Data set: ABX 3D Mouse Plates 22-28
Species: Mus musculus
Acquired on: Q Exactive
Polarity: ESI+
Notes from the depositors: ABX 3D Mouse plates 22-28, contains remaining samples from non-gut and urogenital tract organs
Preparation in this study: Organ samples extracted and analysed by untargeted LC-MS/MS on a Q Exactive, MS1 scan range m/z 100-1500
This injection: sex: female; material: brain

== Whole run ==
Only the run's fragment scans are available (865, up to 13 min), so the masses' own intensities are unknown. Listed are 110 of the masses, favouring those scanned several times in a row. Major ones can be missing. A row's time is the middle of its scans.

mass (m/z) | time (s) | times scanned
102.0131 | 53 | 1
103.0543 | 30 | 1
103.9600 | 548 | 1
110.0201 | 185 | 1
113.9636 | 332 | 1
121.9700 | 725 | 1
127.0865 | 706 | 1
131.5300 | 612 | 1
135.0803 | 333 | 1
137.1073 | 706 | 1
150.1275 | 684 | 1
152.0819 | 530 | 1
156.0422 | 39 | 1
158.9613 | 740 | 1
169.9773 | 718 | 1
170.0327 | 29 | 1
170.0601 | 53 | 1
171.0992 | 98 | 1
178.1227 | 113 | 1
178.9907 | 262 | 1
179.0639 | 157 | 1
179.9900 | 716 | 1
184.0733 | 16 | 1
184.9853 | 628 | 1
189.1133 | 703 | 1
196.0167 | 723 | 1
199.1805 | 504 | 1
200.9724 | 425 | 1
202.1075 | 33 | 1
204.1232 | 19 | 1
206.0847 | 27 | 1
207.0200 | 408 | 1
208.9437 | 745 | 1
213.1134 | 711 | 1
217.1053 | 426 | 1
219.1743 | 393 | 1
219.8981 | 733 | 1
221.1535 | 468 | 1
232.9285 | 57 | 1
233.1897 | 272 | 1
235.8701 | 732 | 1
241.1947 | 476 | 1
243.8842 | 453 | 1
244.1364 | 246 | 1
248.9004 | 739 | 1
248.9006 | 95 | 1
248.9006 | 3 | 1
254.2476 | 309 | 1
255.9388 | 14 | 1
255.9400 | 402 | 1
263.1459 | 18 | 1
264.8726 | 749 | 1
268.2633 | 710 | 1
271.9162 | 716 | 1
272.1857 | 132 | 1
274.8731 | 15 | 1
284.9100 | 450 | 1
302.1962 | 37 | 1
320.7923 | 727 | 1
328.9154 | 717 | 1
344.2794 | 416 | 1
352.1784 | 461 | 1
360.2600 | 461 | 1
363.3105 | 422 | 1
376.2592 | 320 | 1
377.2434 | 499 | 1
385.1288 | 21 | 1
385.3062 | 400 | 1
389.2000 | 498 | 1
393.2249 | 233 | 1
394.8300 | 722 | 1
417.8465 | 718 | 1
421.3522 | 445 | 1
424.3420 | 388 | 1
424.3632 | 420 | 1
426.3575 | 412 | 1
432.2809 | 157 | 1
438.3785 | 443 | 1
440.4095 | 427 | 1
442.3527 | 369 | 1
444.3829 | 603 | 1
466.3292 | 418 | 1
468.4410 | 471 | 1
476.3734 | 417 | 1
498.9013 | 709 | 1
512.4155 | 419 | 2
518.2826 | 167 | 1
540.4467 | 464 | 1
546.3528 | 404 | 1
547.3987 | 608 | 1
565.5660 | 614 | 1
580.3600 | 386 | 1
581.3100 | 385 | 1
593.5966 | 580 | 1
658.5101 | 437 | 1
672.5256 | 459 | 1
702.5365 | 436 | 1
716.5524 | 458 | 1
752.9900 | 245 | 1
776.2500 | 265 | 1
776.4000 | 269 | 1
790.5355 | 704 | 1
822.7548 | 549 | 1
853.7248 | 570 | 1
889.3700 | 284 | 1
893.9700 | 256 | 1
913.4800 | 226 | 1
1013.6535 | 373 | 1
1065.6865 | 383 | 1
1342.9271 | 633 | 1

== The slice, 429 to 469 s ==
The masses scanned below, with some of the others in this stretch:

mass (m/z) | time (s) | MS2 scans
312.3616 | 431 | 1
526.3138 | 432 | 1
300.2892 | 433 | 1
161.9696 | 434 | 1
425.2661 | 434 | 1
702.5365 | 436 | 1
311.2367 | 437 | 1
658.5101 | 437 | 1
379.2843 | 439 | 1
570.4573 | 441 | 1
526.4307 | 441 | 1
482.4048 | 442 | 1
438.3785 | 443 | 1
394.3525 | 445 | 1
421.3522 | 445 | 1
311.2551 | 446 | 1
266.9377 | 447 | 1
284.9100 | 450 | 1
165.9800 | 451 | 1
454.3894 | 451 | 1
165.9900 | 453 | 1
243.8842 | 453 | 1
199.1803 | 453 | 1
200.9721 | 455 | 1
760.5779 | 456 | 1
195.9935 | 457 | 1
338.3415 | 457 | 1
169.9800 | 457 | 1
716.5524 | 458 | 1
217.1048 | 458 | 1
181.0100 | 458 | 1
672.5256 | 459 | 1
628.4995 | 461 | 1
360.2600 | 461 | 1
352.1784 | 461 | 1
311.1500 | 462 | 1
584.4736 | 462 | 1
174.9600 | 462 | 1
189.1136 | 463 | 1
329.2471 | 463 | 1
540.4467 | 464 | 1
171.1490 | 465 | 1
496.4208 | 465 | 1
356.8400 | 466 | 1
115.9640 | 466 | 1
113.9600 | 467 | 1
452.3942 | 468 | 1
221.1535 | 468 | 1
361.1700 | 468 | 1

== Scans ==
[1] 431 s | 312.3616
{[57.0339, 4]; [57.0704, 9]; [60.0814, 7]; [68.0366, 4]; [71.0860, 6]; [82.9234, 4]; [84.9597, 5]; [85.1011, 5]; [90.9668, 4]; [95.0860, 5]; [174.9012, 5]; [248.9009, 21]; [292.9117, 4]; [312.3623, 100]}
Low-mass fragments fit 95.0860 C7H11+, 85.1011 C6H13+, 71.0860 C5H11+, 60.0814 C3H10N+, 57.0704 C4H9+, 57.0339 C3H5O+. No formula scored well. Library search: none.

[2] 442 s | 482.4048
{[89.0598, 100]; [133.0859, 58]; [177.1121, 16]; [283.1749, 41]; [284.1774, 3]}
Ion C25H56NO7+, likely [M+NH4]+ of C25H52O7; structure open. Class: Organooxygen compounds.
Peaks:
283.1749 = C12H27O7+
Chance of each structure for C25H52O7 [M+NH4]+:
28% CCCCCCCCCCCCCOCCOCCOCCOCCOCCOCCO
6% CCCCCCCCCCCC(C)OCCOCCOCCOCCOCCOCCO (in silico)
66% other

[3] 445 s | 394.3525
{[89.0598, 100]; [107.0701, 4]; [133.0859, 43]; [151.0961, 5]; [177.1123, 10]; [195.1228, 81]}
Ion C21H48NO5+, likely [M+NH4]+ of C21H44O5; structure open. Class: Organooxygen compounds.
Peaks:
151.0961 = C6H15O4+
195.1228 = C8H19O5+
Chance of each structure for C21H44O5 [M+NH4]+:
13% 2-[2-[2-(2-tridecoxyethoxy)ethoxy]ethoxy]ethanol, CCCCCCCCCCCCCOCCOCCOCCOCCO
6% 2-[2-[2-(2-tridecan-7-yloxyethoxy)ethoxy]ethoxy]ethanol, CCCCCCC(CCCCCC)OCCOCCOCCOCCO
4% CCCCCCCCCCCC(C)OCCOCCOCCOCCO (in silico)
77% other

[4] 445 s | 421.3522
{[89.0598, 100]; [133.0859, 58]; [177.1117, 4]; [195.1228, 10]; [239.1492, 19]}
Ion C23H49O6+, likely [M+H]+ of C23H48O6; structure open. Class: Organooxygen compounds.
Peaks:
195.1228 = C8H19O5+
239.1492 = C10H23O6+
Chance of each structure for C23H48O6 [M+H]+:
16% 2-[2-[2-[2-(2-tridecoxyethoxy)ethoxy]ethoxy]ethoxy]ethanol, CCCCCCCCCCCCCOCCOCCOCCOCCOCCO
8% CCCCCCCCCCCC(C)OCCOCCOCCOCCOCCO (in silico)
76% other

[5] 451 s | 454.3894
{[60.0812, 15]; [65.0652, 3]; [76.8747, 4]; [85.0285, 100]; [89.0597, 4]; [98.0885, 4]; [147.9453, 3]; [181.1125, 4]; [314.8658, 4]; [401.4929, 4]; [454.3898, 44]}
Ion formula C27H52NO4+; adduct and structure open. Class: Fatty Acyls. A better scan would help confirm this.
Peaks:
60.0812 = C3H10N+
85.0285 = C4H5O2+
454.3898 = C27H52NO4+ (precursor)

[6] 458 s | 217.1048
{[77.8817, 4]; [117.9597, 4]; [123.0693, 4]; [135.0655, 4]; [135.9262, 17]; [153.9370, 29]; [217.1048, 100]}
Likely inorganic or metal-containing ion. A better scan would help confirm this.

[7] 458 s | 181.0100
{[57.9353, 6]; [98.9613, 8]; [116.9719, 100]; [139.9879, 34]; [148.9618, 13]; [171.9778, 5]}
Likely inorganic or metal-containing ion.

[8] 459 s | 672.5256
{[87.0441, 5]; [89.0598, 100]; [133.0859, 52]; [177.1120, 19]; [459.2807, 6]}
Ion C34H74NO11+, likely [M+NH4]+ of C34H70O11; structure open. Class: Organooxygen compounds.
Peaks:
87.0441 = C4H7O2+
89.0598 = C4H9O2+
133.0859 = C6H13O3+
177.1120 = C8H17O4+
459.2807 = C20H43O11+
Chance of each structure for C34H70O11 [M+NH4]+:
28% CCCCCCCCCCCCCCOCCOCCOCCOCCOCCOCCOCCOCCOCCOCCO
5% CCCCCCCCCCCCC(C)OCCOCCOCCOCCOCCOCCOCCOCCOCCOCCO (in silico)
67% other

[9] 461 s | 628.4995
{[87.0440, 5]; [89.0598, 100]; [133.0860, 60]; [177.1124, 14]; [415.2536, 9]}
Tentatively CCCCCCCCCCCCCCOCCOCCOCCOCCOCCOCCOCCOCCOCCO or a related isomer (C32H66O10, [M+NH4]+). Class: Organooxygen compounds.
Peaks:
87.0440 = C4H7O2+
89.0598 = C4H9O2+
133.0860 = C6H13O3+
177.1124 = C8H17O4+
415.2536 = C18H39O10+

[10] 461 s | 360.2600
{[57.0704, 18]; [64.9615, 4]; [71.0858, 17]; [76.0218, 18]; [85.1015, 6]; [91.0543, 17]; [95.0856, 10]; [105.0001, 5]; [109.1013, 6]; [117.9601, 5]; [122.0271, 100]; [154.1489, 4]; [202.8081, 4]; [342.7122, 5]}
Low-mass fragments fit 109.1013 C8H13+, 95.0856 C7H11+, 91.0543 C7H7+, 85.1015 C6H13+, 71.0858 C5H11+, 57.0704 C4H9+. Often a marker: 91.0543 (benzyl or tropylium); isomers are possible. No formula scored well. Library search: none.

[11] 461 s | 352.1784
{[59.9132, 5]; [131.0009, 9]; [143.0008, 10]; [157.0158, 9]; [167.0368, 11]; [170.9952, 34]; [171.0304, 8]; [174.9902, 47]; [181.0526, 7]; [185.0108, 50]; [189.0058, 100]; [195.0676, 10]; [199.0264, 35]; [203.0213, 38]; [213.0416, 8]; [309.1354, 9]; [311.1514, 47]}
Likely metal adduct ion.

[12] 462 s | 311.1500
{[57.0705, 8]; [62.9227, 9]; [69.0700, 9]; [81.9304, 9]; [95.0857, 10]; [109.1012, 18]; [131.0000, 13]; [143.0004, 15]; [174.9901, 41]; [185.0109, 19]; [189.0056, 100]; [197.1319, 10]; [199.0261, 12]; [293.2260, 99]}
Low-mass fragments fit 109.1012 C8H13+, 95.0857 C7H11+, 69.0700 C5H9+, 57.0705 C4H9+. No formula scored well. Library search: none.

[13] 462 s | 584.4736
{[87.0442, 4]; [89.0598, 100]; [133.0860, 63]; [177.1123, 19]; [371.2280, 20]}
Tentatively CCCCCCCCCCCCCCOCCOCCOCCOCCOCCOCCOCCOCCO or a related isomer (C30H62O9, [M+NH4]+). Class: Organooxygen compounds.
Peaks:
89.0598 = C4H9O2+
133.0860 = C6H13O3+
177.1123 = C8H17O4+
371.2280 = C16H35O9+

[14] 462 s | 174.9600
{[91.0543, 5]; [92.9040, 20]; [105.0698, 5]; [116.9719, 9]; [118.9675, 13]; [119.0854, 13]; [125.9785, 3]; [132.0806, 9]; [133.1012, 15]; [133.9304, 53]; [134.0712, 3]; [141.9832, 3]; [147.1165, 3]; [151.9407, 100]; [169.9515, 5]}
Likely inorganic or metal-containing ion.

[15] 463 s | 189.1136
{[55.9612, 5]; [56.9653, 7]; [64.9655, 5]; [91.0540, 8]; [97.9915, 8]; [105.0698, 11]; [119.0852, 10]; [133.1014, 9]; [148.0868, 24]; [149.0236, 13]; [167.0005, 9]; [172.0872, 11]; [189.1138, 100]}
Best ion formula, uncertain: C10H13N4+.
Peaks:
91.0540 = C7H7+
105.0698 = C8H9+
148.0868 = C8H10N3+
172.0872 = C10H10N3+
189.1138 = C10H13N4+ (precursor)

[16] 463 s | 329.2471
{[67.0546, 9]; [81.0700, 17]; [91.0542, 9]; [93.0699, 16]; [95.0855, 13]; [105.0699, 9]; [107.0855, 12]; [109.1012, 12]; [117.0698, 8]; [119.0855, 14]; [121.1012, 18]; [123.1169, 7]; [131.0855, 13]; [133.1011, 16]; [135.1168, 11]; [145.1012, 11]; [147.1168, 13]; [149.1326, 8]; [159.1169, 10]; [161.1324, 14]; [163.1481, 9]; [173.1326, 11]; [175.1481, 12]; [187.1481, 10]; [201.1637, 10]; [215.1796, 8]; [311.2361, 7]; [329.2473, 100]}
Ion formula C22H33O2+; adduct and structure open. Class: Fatty Acyls.
Peaks:
67.0546 = C5H7+
81.0700 = C6H9+
91.0542 = C7H7+
93.0699 = C7H9+
95.0855 = C7H11+
105.0699 = C8H9+
107.0855 = C8H11+
109.1012 = C8H13+
117.0698 = C9H9+
119.0855 = C9H11+
121.1012 = C9H13+
123.1169 = C9H15+
131.0855 = C10H11+
133.1011 = C10H13+
135.1168 = C10H15+
145.1012 = C11H13+
147.1168 = C11H15+
149.1326 = C11H17+
159.1169 = C12H15+
161.1324 = C12H17+
163.1481 = C12H19+
173.1326 = C13H17+
175.1481 = C13H19+
187.1481 = C14H19+
201.1637 = C15H21+
215.1796 = C16H23+
311.2361 = C22H31O+
329.2473 = C22H33O2+ (precursor)

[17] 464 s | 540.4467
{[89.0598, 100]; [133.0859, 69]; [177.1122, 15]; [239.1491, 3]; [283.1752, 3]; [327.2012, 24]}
Tentatively CCCCCCCCCCCCCCOCCOCCOCCOCCOCCOCCOCCO or a related isomer (C28H58O8, [M+NH4]+). Class: Organooxygen compounds.
Peaks:
327.2012 = C14H31O8+

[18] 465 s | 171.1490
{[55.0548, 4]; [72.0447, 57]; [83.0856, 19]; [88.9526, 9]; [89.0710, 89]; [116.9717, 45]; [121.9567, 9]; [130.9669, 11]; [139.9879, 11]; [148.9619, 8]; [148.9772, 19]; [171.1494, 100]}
[M+H]+ of C9H18N2O; best candidate, uncertain: 3-Cyclohexyl-1,1-dimethylurea, CN(C)C(=O)NC1CCCCC1.
Peaks:
55.0548 = C4H7+
72.0447 = C3H6NO+
83.0856 = C6H11+
89.0710 = C3H9N2O+
171.1494 = C9H19N2O+ (precursor)
Chance of each structure for C9H18N2O [M+H]+:
57% 3-Cyclohexyl-1,1-dimethylurea, CN(C)C(=O)NC1CCCCC1
43% other

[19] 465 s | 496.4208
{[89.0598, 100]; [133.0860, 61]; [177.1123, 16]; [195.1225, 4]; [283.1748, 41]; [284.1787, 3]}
Ion C26H58NO7+, likely [M+NH4]+ of C26H54O7; structure open. Class: Organooxygen compounds.
Peaks:
283.1748 = C12H27O7+

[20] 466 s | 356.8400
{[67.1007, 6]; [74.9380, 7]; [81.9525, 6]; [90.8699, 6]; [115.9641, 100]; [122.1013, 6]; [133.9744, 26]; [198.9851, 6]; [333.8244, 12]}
Likely inorganic or metal-containing ion.

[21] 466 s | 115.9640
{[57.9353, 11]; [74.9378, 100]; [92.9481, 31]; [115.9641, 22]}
Likely inorganic or metal-containing ion.

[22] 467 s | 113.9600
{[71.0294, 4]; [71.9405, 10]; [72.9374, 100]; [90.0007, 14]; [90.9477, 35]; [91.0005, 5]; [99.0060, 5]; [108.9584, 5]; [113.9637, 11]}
Likely inorganic or metal-containing ion.

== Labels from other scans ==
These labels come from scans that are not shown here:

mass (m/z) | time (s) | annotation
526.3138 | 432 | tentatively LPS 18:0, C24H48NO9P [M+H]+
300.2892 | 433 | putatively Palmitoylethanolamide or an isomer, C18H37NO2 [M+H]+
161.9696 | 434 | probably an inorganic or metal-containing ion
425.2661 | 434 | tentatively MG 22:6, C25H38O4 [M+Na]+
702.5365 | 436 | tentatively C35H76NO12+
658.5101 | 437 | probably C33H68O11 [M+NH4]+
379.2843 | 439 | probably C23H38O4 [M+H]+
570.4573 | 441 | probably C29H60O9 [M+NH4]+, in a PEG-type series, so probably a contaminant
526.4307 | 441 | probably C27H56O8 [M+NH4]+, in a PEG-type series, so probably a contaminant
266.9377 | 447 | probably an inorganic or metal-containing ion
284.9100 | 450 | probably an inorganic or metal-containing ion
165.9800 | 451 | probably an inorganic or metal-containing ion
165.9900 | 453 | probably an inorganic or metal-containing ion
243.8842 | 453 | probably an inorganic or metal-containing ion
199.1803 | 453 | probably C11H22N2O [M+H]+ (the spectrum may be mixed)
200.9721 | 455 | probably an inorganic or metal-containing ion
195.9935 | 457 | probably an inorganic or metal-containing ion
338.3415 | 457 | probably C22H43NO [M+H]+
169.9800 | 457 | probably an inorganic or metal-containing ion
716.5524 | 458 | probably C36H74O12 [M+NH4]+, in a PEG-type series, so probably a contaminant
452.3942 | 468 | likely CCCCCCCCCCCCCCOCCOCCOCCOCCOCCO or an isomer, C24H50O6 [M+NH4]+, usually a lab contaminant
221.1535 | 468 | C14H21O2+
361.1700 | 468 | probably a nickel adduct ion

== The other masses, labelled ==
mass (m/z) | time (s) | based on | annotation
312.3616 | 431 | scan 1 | unknown
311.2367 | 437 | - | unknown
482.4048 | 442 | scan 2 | probably C25H52O7 [M+NH4]+, in a PEG-type series, so probably a contaminant
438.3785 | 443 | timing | probably [M+NH4]+ of the molecule that gives 421.3522 (C23H48O6)
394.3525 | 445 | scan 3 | probably C21H44O5 [M+NH4]+, in a PEG-type series, so probably a contaminant
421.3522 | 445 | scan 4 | probably C23H48O6 [M+H]+
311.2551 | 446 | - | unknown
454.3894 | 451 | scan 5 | probably C27H52NO4+
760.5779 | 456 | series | likely an ethoxylated polymer, in a series with steps of C2H4O
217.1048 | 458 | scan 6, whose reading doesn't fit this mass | unknown
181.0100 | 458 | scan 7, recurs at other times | probably an inorganic or metal-containing ion (perhaps background, or a peak's tail)
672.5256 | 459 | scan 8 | probably C34H70O11 [M+NH4]+, in a PEG-type series, so probably a contaminant
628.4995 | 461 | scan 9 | tentatively CCCCCCCCCCCCCCOCCOCCOCCOCCOCCOCCOCCOCCOCCO or an isomer, C32H66O10 [M+NH4]+, usually a lab contaminant
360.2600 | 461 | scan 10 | unknown
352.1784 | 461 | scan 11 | probably a metal adduct ion
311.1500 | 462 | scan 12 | unknown
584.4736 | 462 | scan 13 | tentatively CCCCCCCCCCCCCCOCCOCCOCCOCCOCCOCCOCCOCCO or an isomer, C30H62O9 [M+NH4]+, usually a lab contaminant
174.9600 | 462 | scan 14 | probably an inorganic or metal-containing ion
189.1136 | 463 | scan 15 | tentatively C10H13N4+
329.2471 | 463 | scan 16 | C22H33O2+
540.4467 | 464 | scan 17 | tentatively CCCCCCCCCCCCCCOCCOCCOCCOCCOCCOCCOCCO or an isomer, C28H58O8 [M+NH4]+, usually a lab contaminant
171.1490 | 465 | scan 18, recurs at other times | tentatively 3-Cyclohexyl-1,1-dimethylurea, C9H18N2O [M+H]+ (perhaps background, or a peak's tail)
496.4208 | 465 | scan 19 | probably C26H54O7 [M+NH4]+, in a PEG-type series, so probably a contaminant
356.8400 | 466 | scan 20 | probably an inorganic or metal-containing ion
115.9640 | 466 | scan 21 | probably an inorganic or metal-containing ion
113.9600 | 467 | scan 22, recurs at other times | probably an inorganic or metal-containing ion (perhaps background, or a peak's tail)

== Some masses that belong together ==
- At 445 s, 2 masses probably come from one molecule, C23H48O6: 421.3522 [M+H]+ and 438.3785 [M+NH4]+.